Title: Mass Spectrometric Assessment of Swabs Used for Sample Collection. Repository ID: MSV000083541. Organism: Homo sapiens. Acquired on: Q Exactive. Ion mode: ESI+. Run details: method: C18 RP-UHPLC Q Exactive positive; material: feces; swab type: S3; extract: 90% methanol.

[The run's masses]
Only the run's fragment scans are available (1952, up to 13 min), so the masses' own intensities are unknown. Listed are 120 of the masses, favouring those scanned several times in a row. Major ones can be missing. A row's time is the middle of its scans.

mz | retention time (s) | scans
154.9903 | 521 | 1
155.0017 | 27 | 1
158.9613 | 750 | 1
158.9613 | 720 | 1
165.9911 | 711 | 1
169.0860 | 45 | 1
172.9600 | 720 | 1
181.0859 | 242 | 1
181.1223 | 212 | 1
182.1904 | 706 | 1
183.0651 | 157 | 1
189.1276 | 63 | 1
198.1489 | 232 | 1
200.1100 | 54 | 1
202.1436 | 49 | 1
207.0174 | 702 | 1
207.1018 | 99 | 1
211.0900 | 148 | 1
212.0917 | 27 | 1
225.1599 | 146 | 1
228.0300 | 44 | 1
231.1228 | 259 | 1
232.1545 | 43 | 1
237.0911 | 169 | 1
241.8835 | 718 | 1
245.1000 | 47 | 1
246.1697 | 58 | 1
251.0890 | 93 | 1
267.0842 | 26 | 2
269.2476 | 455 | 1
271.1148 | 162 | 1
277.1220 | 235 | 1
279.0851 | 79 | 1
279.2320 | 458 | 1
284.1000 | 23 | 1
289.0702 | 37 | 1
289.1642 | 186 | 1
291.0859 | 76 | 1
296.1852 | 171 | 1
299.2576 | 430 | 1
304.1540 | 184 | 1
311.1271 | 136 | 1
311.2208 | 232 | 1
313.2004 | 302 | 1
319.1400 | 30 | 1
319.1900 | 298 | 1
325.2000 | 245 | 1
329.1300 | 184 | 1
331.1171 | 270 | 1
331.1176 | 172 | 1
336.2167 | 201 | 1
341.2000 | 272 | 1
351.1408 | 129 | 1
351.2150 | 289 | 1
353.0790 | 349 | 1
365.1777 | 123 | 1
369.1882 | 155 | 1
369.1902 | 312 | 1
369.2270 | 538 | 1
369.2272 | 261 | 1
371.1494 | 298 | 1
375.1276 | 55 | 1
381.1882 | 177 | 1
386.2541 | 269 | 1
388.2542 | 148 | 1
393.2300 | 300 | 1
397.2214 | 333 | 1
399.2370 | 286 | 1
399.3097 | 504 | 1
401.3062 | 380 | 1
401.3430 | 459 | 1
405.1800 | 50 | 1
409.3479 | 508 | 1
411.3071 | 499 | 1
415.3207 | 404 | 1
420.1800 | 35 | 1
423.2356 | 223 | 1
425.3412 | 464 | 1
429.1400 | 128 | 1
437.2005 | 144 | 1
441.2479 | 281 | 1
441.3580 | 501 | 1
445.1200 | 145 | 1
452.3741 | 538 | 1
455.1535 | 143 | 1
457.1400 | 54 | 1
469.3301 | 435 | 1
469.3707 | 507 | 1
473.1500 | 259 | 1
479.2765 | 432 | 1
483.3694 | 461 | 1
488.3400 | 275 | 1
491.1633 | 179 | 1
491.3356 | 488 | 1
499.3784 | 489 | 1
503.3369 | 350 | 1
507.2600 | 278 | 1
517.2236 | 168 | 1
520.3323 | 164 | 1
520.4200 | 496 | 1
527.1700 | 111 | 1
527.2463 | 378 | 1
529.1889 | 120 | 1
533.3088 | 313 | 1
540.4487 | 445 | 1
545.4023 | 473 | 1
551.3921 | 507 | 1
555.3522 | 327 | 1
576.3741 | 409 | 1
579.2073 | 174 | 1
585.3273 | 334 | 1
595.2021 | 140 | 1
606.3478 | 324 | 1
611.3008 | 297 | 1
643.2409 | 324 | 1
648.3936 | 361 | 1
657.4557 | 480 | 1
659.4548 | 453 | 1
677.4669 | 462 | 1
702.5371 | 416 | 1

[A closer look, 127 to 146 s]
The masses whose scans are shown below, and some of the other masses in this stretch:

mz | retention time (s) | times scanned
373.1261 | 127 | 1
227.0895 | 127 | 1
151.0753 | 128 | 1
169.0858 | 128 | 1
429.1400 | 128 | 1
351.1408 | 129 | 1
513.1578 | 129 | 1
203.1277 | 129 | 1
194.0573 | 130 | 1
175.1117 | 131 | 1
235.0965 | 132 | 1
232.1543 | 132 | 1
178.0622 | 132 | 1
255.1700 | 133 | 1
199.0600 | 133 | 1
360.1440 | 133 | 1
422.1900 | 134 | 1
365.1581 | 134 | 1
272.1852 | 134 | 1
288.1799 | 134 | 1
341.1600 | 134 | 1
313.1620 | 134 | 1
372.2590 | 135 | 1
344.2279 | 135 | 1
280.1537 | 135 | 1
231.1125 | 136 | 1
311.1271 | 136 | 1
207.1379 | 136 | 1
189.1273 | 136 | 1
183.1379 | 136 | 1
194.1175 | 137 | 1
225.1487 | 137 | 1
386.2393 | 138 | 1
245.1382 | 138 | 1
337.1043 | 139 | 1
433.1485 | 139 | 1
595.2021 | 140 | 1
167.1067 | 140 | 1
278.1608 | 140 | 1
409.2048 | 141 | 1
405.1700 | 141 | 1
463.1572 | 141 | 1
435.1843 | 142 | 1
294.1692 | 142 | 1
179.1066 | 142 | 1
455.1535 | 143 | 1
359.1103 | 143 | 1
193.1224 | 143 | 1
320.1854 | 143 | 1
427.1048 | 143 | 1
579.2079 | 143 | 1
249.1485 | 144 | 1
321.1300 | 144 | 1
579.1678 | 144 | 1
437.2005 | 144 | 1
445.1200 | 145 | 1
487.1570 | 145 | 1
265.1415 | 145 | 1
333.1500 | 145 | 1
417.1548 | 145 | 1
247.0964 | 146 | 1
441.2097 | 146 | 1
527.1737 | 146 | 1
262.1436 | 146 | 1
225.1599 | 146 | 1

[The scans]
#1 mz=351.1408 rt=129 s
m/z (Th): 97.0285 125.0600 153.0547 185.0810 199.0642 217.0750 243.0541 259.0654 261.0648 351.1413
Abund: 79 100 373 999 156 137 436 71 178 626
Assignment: Fragments with one fitting formula: 153.0547 C8H9O3+, 125.0600 C7H9O2+, 97.0285 C5H5O2+.

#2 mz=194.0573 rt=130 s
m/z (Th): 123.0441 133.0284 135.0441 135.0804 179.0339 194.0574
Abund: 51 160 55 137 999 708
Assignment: Reads as calcium adduct ion (CaC4H14N2O4+).

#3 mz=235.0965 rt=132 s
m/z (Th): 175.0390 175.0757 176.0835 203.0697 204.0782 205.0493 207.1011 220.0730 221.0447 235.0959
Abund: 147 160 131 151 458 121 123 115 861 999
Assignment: Composition C13H15O4+; not identified further.
Ranked candidates for C13H16O5 [M+H-H2O]+:
Methyl 3,4,5-trimethoxycinnamate, COC(=O)C=Cc1cc(OC)c(OC)c(OC)c1 0.15
other 0.85
Peak assignments:
175.0390 C10H7O3+
175.0757 C11H11O2+
176.0835 C11H12O2+•
203.0697 C12H11O3+
204.0782 C12H12O3+•
205.0493 C11H9O4+
207.1011 C12H15O3+
220.0730 C12H12O4+•
235.0959 C13H15O4+ (precursor)

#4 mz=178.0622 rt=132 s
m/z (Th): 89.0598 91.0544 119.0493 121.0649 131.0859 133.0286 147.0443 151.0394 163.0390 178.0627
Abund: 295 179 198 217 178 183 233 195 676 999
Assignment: Fragments with one fitting formula: 121.0649 C8H9O+, 89.0598 C4H9O2+. Commonly read as 89.0598 (polyethylene glycol unit), though other structures fit.

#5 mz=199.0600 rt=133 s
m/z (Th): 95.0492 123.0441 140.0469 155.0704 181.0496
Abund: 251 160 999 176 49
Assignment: [M+H]+, C9H10O5, c1c(C(=O)O)cc(OC)c(O)c1OC, Syringic acid [level 2]. Belongs to Benzene and substituted derivatives.
Peak assignments:
95.0492 C6H7O+
123.0441 C7H7O2+
140.0469 C7H8O3+•
155.0704 C8H11O3+
181.0496 C9H9O4+

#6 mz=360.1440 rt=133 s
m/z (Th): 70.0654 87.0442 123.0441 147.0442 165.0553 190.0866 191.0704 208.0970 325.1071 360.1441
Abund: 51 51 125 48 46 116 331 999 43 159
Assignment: Composition C19H22NO6+; not identified further. Class: Flavonoids.
Peak assignments:
70.0654 C4H8N+
87.0442 C4H7O2+
123.0441 C7H7O2+
147.0442 C9H7O2+
165.0553 C9H9O3+
190.0866 C11H12NO2+
191.0704 C11H11O3+
208.0970 C11H14NO3+
325.1071 C19H17O5+
360.1441 C19H22NO6+ (precursor)

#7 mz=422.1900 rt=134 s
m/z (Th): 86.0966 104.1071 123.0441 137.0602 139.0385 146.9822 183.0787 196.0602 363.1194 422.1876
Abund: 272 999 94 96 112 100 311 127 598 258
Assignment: A weak lead: LPC 8:0;O, C16H34NO8P, [M+Na]+.
Peak assignments:
86.0966 C5H12N+
104.1071 C5H14NO+
123.0441 C7H7O2+
137.0602 C8H9O2+
139.0385 C7H7O3+
146.9822 C2H5NaO4P+
196.0602 C9H10NO4+
363.1194 C13H25NaO8P+
422.1876 C16H34NNaO8P+ (precursor)

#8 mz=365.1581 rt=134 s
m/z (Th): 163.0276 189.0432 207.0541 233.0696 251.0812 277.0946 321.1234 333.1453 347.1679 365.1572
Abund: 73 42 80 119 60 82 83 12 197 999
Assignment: Best ion formula, uncertain: C14H30KO8+. Another ion of the same compound would help confirm this.

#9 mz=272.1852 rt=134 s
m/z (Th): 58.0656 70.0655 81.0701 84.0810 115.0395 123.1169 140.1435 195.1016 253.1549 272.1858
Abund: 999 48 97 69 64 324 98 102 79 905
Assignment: C14H26NO4+; most likely C14H25NO4 as [M+H]+. No structure assigned. Class: Fatty Acyls.
Ranked candidates for C14H25NO4 [M+H]+:
COC(=O)CCC(=O)OC1CC(C)(C)NC(C)(C)C1 0.25
CC1(C)CC(OC(=O)CCCC(=O)O)CC(C)(C)N1 0.23
CC(CC(=O)OC1CC(C)(C)NC(C)(C)C1)C(=O)O 0.04
other 0.48
Peak assignments:
58.0656 C3H8N+
70.0655 C4H8N+
81.0701 C6H9+
84.0810 C5H10N+
115.0395 C5H7O3+
123.1169 C9H15+
140.1435 C9H18N+
195.1016 C11H15O3+
272.1858 C14H26NO4+ (precursor)

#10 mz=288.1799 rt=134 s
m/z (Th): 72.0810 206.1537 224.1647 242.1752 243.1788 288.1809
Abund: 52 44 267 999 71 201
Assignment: C14H26NO5+; most likely C14H25NO5 as [M+H]+. No structure assigned.
Peak assignments:
72.0810 C4H10N+
206.1537 C13H20NO+
224.1647 C13H22NO2+
242.1752 C13H24NO3+
288.1809 C14H26NO5+ (precursor)

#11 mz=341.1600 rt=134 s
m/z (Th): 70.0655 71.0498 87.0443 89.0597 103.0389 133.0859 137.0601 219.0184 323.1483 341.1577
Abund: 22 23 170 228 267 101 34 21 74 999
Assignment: Ranked ion formulas (unconfirmed): C17H25O7+ 0.87. Top candidate: [M+H]+ of C17H24O7. If C17H25O7+: assigned ions: 323.1483 C17H23O6+, 137.0601 C8H9O2+, 103.0389 C4H7O3+, 89.0597 C4H9O2+, 87.0443 C4H7O2+, 71.0498 C4H7O+.

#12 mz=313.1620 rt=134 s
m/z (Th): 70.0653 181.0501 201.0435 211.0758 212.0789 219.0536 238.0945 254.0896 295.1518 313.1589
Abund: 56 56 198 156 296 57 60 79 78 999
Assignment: Precursor loses H2O to 295.1518, C3H9N to 254.0896. Fragments with one fitting formula: 70.0653 C4H8N+. Commonly read as 70.0653 (proline immonium), though other structures fit.

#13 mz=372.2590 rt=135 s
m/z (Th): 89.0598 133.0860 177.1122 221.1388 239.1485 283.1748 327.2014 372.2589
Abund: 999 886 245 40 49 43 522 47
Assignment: C16H38NO8+; most likely C16H34O8 as [M+NH4]+. No structure assigned. Class: Organooxygen compounds.
Ranked candidates for C16H34O8 [M+NH4]+:
CCOCCOCCOCCOCCOCCOCCOCCO 0.20
other 0.80
Peak assignments:
89.0598 C4H9O2+
177.1122 C8H17O4+
239.1485 C10H23O6+
283.1748 C12H27O7+
327.2014 C14H31O8+
372.2589 C16H38NO8+ (precursor)

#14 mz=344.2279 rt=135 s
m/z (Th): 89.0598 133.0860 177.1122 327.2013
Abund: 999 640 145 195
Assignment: heptaethylene glycol, OCCOCCOCCOCCOCCOCCOCCO; C14H30O8, [M+NH4]+. No standard was run. Class: Organooxygen compounds.
Ranked candidates for C14H30O8 [M+NH4]+:
heptaethylene glycol, OCCOCCOCCOCCOCCOCCOCCO 0.96
other 0.04
Peak assignments:
89.0598 C4H9O2+
177.1122 C8H17O4+
327.2013 C14H31O8+

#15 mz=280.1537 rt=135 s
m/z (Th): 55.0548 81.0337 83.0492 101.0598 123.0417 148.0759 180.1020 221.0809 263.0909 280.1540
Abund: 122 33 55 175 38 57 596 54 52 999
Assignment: Best ion formula, uncertain: C15H22NO4+.
Peak assignments:
55.0548 C4H7+
81.0337 C5H5O+
83.0492 C5H7O+
101.0598 C5H9O2+
148.0759 C9H10NO+
180.1020 C10H14NO2+
221.0809 C12H13O4+
280.1540 C15H22NO4+ (precursor)

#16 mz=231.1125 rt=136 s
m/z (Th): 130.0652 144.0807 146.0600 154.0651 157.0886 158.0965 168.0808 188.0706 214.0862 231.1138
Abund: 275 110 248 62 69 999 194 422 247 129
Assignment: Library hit: Tetrahydroharman-3-carboxylic acid; C13H14N2O2; [M+H]+; CC1NC(C(=O)O)Cc2c1[nH]c1ccccc21. (Alkaloids and derivatives > Harmala alkaloids).
Peak assignments:
130.0652 C9H8N+ indolylmethyl (quinolinium)
144.0807 C10H10N+
146.0600 C9H8NO+
154.0651 C11H8N+
158.0965 C11H12N+
168.0808 C12H10N+
188.0706 C11H10NO2+
214.0862 C13H12NO2+
231.1138 C13H15N2O2+ (precursor)

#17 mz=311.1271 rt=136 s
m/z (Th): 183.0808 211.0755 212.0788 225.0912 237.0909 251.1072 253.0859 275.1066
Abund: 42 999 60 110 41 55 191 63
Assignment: C19H19O4+; most likely C19H18O4 as [M+H]+. No structure assigned.
Ranked candidates for C19H18O4 [M+H]+:
O=C1CCc2ccc(O)c(c2)-c2cc(ccc2O)CCC(=O)C1 (in silico) 0.11
O=C1C=CC(O)Cc2ccc(O)c(c2)-c2cc(ccc2O)CC1 0.06
other 0.83
Peak assignments:
183.0808 C13H11O+
211.0755 C14H11O2+
225.0912 C15H13O2+
237.0909 C16H13O2+
251.1072 C17H15O2+
253.0859 C16H13O3+
275.1066 C19H15O2+

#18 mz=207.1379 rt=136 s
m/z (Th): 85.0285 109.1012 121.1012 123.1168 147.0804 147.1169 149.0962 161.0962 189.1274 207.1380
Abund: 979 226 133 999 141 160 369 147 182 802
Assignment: Composition C13H19O2+; not identified further.
Peak assignments:
85.0285 C4H5O2+
109.1012 C8H13+
123.1168 C9H15+
147.0804 C10H11O+
147.1169 C11H15+
149.0962 C10H13O+
161.0962 C11H13O+
189.1274 C13H17O+
207.1380 C13H19O2+ (precursor)

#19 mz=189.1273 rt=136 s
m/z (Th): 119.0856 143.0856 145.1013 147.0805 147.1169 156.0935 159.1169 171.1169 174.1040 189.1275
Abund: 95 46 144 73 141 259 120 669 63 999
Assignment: Composition C13H17O+; not identified further.
Peak assignments:
119.0856 C9H11+
143.0856 C11H11+
145.1013 C11H13+
147.0805 C10H11O+
147.1169 C11H15+
156.0935 C12H12+•
159.1169 C12H15+
171.1169 C13H15+
189.1275 C13H17O+ (precursor)

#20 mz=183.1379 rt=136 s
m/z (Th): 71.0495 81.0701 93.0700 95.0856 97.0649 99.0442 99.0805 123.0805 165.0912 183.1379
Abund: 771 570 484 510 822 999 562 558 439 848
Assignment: Composition C11H19O2+; not identified further.
Peak assignments:
71.0495 C4H7O+
81.0701 C6H9+
93.0700 C7H9+
95.0856 C7H11+
97.0649 C6H9O+
99.0442 C5H7O2+
99.0805 C6H11O+
123.0805 C8H11O+
183.1379 C11H19O2+ (precursor)

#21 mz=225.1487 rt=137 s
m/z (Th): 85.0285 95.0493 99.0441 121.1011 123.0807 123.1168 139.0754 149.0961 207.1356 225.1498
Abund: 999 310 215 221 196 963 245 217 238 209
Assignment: Composition C13H21O3+; not identified further.
Peak assignments:
85.0285 C4H5O2+
95.0493 C6H7O+
99.0441 C5H7O2+
123.0807 C8H11O+
123.1168 C9H15+
139.0754 C8H11O2+
149.0961 C10H13O+
225.1498 C13H21O3+ (precursor)

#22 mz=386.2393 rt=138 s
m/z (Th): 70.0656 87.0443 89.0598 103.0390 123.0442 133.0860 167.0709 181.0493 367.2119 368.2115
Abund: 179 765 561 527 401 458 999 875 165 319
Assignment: Best ion formula, uncertain: C16H36NO9+. This scan alone may not settle the call.
Peak assignments:
87.0443 C4H7O2+
89.0598 C4H9O2+
103.0390 C4H7O3+
123.0442 C7H7O2+
167.0709 C9H11O3+
181.0493 C9H9O4+

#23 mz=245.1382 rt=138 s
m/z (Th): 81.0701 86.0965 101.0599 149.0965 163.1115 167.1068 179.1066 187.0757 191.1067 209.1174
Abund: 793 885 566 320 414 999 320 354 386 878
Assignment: Precursor loses 2 H2O to 209.1174, 3 H2O to 191.1067. Fragments with one fitting formula: 101.0599 C5H9O2+, 86.0965 C5H12N+, 81.0701 C6H9+. Commonly read as 86.0965 (leucine or isoleucine immonium), though other structures fit.

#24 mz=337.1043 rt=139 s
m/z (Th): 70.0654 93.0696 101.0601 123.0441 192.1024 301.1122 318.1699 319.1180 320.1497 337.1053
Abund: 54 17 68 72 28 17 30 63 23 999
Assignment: Fragments with one fitting formula: 123.0441 C7H7O2+, 101.0601 C5H9O2+, 93.0696 C7H9+, 70.0654 C4H8N+. Commonly read as 70.0654 (proline immonium), though other structures fit.

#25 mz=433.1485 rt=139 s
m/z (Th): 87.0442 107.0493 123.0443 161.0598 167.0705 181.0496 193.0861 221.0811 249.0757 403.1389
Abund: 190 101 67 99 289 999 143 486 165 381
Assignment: C22H25O9+; most likely C22H24O9 as [M+H]+. No structure assigned.
Ranked candidates for C22H24O9 [M+H]+:
C=C(C(=O)c1cc(OC)c(O)c(OC)c1)C(CO)C(=O)c1cc(OC)c(O)c(OC)c1 0.18
COc1cc(C2OC(=O)C3C(c4cc(OC)c(O)c(OC)c4)OCC23)cc(OC)c1O (in silico) 0.09
other 0.73
Peak assignments:
87.0442 C4H7O2+
107.0493 C7H7O+
123.0443 C7H7O2+
161.0598 C10H9O2+
167.0705 C9H11O3+
181.0496 C9H9O4+
193.0861 C11H13O3+
221.0811 C12H13O4+
249.0757 C13H13O5+
403.1389 C21H23O8+

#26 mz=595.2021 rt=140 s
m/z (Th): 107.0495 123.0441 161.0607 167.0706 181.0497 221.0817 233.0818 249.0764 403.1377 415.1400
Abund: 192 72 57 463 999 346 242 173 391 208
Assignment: Composition C28H35O14+; not identified further. Class: Lignan glycosides.
Peak assignments:
107.0495 C7H7O+
123.0441 C7H7O2+
161.0607 C10H9O2+
167.0706 C9H11O3+
181.0497 C9H9O4+
221.0817 C12H13O4+
233.0818 C13H13O4+
249.0764 C13H13O5+
403.1377 C21H23O8+
415.1400 C22H23O8+

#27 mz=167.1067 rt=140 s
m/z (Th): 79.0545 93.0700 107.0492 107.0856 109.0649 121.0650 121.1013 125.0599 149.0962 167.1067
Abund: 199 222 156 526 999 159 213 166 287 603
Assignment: Composition C10H15O2+; not identified further.
Peak assignments:
79.0545 C6H7+
93.0700 C7H9+
107.0492 C7H7O+
107.0856 C8H11+
109.0649 C7H9O+
121.0650 C8H9O+
125.0599 C7H9O2+
149.0962 C10H13O+
167.1067 C10H15O2+ (precursor)

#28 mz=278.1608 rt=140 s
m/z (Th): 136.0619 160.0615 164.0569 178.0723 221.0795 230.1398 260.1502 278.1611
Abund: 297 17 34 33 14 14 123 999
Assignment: Best ion formula, uncertain: C13H20N5O2+.
Ranked candidates for C13H19N5O2 [M+H]+:
CCCC=CC(O)C(CO)n1cnc2c(N)ncnc21 (in silico) 0.11
other 0.89
Peak assignments:
136.0619 C5H6N5+
160.0615 C7H6N5+
164.0569 C6H6N5O+
178.0723 C7H8N5O+
230.1398 C12H16N5+
260.1502 C13H18N5O+
278.1611 C13H20N5O2+ (precursor)

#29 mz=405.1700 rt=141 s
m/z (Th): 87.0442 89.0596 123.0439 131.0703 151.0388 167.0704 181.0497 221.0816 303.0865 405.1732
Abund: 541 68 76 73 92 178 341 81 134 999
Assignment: Ranked ion formulas (unconfirmed): C25H25O5+ 0.72. If C25H25O5+: peaks explained: 221.0816 C12H13O4+, 181.0497 C9H9O4+, 167.0704 C9H11O3+, 151.0388 C8H7O3+, 131.0703 C6H11O3+, 123.0439 C7H7O2+, 87.0442 C4H7O2+.

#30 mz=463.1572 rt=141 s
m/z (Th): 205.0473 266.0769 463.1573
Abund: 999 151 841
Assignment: C21H28NaO10+; most likely C21H28O10 as [M+Na]+. No structure assigned.
Ranked candidates for C21H28O10 [M+Na]+:
COc1cc(C(O)C(CO)Oc2c(OC)cc(C(O)C(O)CO)cc2OC)ccc1O 0.39
other 0.61
Peak assignments:
205.0473 C9H10NaO4+
266.0769 C11H15NaO6+•
463.1573 C21H28NaO10+ (precursor)

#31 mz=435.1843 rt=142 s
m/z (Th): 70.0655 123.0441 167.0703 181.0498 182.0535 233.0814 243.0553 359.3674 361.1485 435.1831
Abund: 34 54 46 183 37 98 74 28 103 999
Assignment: Fragments with one fitting formula: 123.0441 C7H7O2+, 70.0655 C4H8N+. Commonly read as 70.0655 (proline immonium), though other structures fit.

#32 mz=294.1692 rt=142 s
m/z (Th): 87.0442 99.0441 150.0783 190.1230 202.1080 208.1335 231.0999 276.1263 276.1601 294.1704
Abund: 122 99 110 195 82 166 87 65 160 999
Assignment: Level 4: C16H24NO4+.
Peak assignments:
87.0442 C4H7O2+
99.0441 C5H7O2+
190.1230 C12H16NO+
202.1080 C9H16NO4+
208.1335 C12H18NO2+
276.1601 C16H22NO3+
294.1704 C16H24NO4+ (precursor)

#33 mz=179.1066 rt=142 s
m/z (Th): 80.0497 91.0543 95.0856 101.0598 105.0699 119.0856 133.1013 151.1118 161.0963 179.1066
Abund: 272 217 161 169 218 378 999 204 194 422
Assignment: Composition C11H15O2+; not identified further.
Peak assignments:
91.0543 C7H7+
95.0856 C7H11+
101.0598 C5H9O2+
105.0699 C8H9+
119.0856 C9H11+
151.1118 C10H15O+
161.0963 C11H13O+
179.1066 C11H15O2+ (precursor)

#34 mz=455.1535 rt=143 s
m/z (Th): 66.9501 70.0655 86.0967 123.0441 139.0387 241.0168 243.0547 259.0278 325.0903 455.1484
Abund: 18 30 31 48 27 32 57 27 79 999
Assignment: Fragments with one fitting formula: 123.0441 C7H7O2+, 86.0967 C5H12N+, 70.0655 C4H8N+. Commonly read as 86.0967 (leucine or isoleucine immonium), 70.0655 (proline immonium), though other structures fit. Ranked ion formulas (unconfirmed): C20H24N4NaO7+ 0.12.

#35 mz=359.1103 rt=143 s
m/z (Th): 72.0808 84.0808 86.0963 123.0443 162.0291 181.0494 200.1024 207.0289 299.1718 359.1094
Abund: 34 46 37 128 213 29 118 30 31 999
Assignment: Fragments with one fitting formula: 123.0443 C7H7O2+, 86.0963 C5H12N+, 84.0808 C5H10N+, 72.0808 C4H10N+. Commonly read as 86.0963 (leucine or isoleucine immonium), 84.0808 (lysine or pipecolate immonium), though other structures fit.

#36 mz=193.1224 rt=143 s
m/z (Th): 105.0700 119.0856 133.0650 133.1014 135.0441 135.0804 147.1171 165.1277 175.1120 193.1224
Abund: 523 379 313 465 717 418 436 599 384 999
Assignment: Composition C12H17O2+; not identified further.
Ranked candidates:
Jasmonic acid, CCC=CCC1C(=O)CCC1CC(=O)O as [M+H-H2O]+ 0.17
CC1CCC=C2C(=O)CC3OC3C21C as [M+H]+ 0.08
other 0.75
Peak assignments:
105.0700 C8H9+
119.0856 C9H11+
133.0650 C9H9O+
135.0441 C8H7O2+
135.0804 C9H11O+
147.1171 C11H15+
165.1277 C11H17O+
175.1120 C12H15O+
193.1224 C12H17O2+ (precursor)

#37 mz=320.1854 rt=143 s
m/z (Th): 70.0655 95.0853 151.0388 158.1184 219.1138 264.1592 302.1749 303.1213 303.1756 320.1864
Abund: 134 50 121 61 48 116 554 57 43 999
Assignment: Formula only (level 4): C18H25NO4, [M+H]+.
Peak assignments:
70.0655 C4H8N+
95.0853 C7H11+
151.0388 C8H7O3+
158.1184 C8H16NO2+
264.1592 C15H22NO3+
302.1749 C18H24NO3+
320.1864 C18H26NO4+ (precursor)

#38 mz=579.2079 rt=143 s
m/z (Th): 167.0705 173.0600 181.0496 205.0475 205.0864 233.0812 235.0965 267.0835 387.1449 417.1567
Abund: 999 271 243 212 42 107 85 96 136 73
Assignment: Composition C28H35O13+; not identified further. Class: Lignan glycosides.
Ranked candidates for C28H36O14 [M+H-H2O]+:
COc1cc(C2OCC3(OC4OC(CO)C(O)C(O)C4O)C(c4cc(OC)c(O)c(OC)c4)OCC23)cc(OC)c1O 0.15
other 0.85
Peak assignments:
167.0705 C9H11O3+
173.0600 C11H9O2+
181.0496 C9H9O4+
205.0864 C12H13O3+
233.0812 C13H13O4+
235.0965 C13H15O4+
387.1449 C21H23O7+

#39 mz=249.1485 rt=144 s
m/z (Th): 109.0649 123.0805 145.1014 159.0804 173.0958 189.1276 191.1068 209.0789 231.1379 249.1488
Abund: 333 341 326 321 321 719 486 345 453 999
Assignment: Composition C15H21O3+; not identified further.
Peak assignments:
109.0649 C7H9O+
123.0805 C8H11O+
145.1014 C11H13+
159.0804 C11H11O+
173.0958 C12H13O+
189.1276 C13H17O+
191.1068 C12H15O2+
231.1379 C15H19O2+
249.1488 C15H21O3+ (precursor)

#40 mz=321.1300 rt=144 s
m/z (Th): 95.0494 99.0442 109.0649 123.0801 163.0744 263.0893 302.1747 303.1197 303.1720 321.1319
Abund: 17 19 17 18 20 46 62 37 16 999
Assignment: Precursor loses H2O to 303.1197. Fragments with one fitting formula: 109.0649 C7H9O+, 99.0442 C5H7O2+, 95.0494 C6H7O+.

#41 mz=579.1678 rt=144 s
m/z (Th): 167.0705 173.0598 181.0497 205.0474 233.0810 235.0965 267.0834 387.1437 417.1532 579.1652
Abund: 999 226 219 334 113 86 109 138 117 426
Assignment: C25H32NaO14+; most likely C25H32O14 as [M+Na]+. No structure assigned.
Peak assignments:
167.0705 C9H11O3+
173.0598 C11H9O2+
181.0497 C9H9O4+
205.0474 C9H10NaO4+
233.0810 C13H13O4+
235.0965 C13H15O4+
267.0834 C11H16NaO6+
387.1437 C21H23O7+
579.1652 C25H32NaO14+ (precursor)

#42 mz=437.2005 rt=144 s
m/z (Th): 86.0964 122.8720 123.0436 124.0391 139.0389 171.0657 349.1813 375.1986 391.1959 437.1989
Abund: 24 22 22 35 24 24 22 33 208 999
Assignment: Precursor loses CH2O2 to 391.1959. Fragments with one fitting formula: 139.0389 C7H7O3+, 124.0391 C6H6NO2+, 86.0964 C5H12N+. Ranked ion formulas (unconfirmed): C18H30N4NaO7+ 0.14.

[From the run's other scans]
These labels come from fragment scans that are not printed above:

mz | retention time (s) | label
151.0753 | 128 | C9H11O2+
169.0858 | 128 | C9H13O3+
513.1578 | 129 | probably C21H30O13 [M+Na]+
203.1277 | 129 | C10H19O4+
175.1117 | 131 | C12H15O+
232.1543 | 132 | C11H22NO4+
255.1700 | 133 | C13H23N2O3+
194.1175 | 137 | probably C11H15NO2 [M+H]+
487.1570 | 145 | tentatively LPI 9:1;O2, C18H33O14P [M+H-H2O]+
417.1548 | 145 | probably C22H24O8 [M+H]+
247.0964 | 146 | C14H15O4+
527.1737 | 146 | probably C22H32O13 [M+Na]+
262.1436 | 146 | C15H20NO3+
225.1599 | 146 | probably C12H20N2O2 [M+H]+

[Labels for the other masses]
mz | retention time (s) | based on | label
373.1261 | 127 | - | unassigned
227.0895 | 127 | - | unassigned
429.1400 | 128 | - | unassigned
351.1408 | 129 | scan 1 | unassigned
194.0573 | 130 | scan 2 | probably a calcium adduct ion
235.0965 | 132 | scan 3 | C13H15O4+
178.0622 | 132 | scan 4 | unassigned
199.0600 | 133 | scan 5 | putatively Syringic acid, C9H10O5 [M+H]+
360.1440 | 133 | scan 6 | C19H22NO6+
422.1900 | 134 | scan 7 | tentatively LPC 8:0;O, C16H34NO8P [M+Na]+
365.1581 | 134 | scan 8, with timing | probably [M+K]+ of the molecule that gives 344.2279 (heptaethylene glycol), usually a lab contaminant
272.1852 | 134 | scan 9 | probably C14H25NO4 [M+H]+
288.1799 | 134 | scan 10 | probably C14H25NO5 [M+H]+
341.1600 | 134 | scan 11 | unassigned
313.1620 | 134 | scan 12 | unassigned
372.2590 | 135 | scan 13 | probably C16H34O8 [M+NH4]+
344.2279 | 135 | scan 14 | heptaethylene glycol, C14H30O8 [M+NH4]+, usually a lab contaminant
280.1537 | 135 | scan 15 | tentatively C15H22NO4+
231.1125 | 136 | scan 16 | putatively Tetrahydroharman-3-carboxylic acid, C13H14N2O2 [M+H]+
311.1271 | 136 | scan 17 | probably C19H18O4 [M+H]+
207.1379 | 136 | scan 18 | C13H19O2+
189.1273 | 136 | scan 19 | C13H17O+
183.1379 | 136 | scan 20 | C11H19O2+
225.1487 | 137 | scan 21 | C13H21O3+
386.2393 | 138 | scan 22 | tentatively C16H36NO9+
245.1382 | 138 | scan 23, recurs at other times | unassigned (perhaps background, or a peak's tail)
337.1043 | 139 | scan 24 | unassigned
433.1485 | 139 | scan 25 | probably C22H24O9 [M+H]+
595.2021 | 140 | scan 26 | C28H35O14+
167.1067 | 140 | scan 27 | C10H15O2+
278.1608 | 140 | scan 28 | tentatively C13H20N5O2+
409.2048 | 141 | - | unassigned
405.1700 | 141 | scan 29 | unassigned
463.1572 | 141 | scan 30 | probably C21H28O10 [M+Na]+
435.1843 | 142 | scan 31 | unassigned
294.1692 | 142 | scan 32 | C16H24NO4+
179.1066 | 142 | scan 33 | C11H15O2+
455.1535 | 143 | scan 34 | unassigned
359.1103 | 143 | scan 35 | unassigned
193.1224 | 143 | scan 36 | C12H17O2+
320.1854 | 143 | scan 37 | probably C18H25NO4 [M+H]+
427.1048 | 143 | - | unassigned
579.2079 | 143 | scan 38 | C28H35O13+
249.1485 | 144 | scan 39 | C15H21O3+
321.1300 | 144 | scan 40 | unassigned
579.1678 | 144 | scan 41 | probably C25H32O14 [M+Na]+
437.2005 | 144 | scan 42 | unassigned
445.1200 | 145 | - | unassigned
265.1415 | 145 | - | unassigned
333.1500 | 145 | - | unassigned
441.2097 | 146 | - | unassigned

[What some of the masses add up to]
- At 135 s, 2 masses probably come from one molecule, heptaethylene glycol (C14H30O8), usually a lab contaminant: 344.2279 [M+NH4]+ and 365.1581 [M+K]+.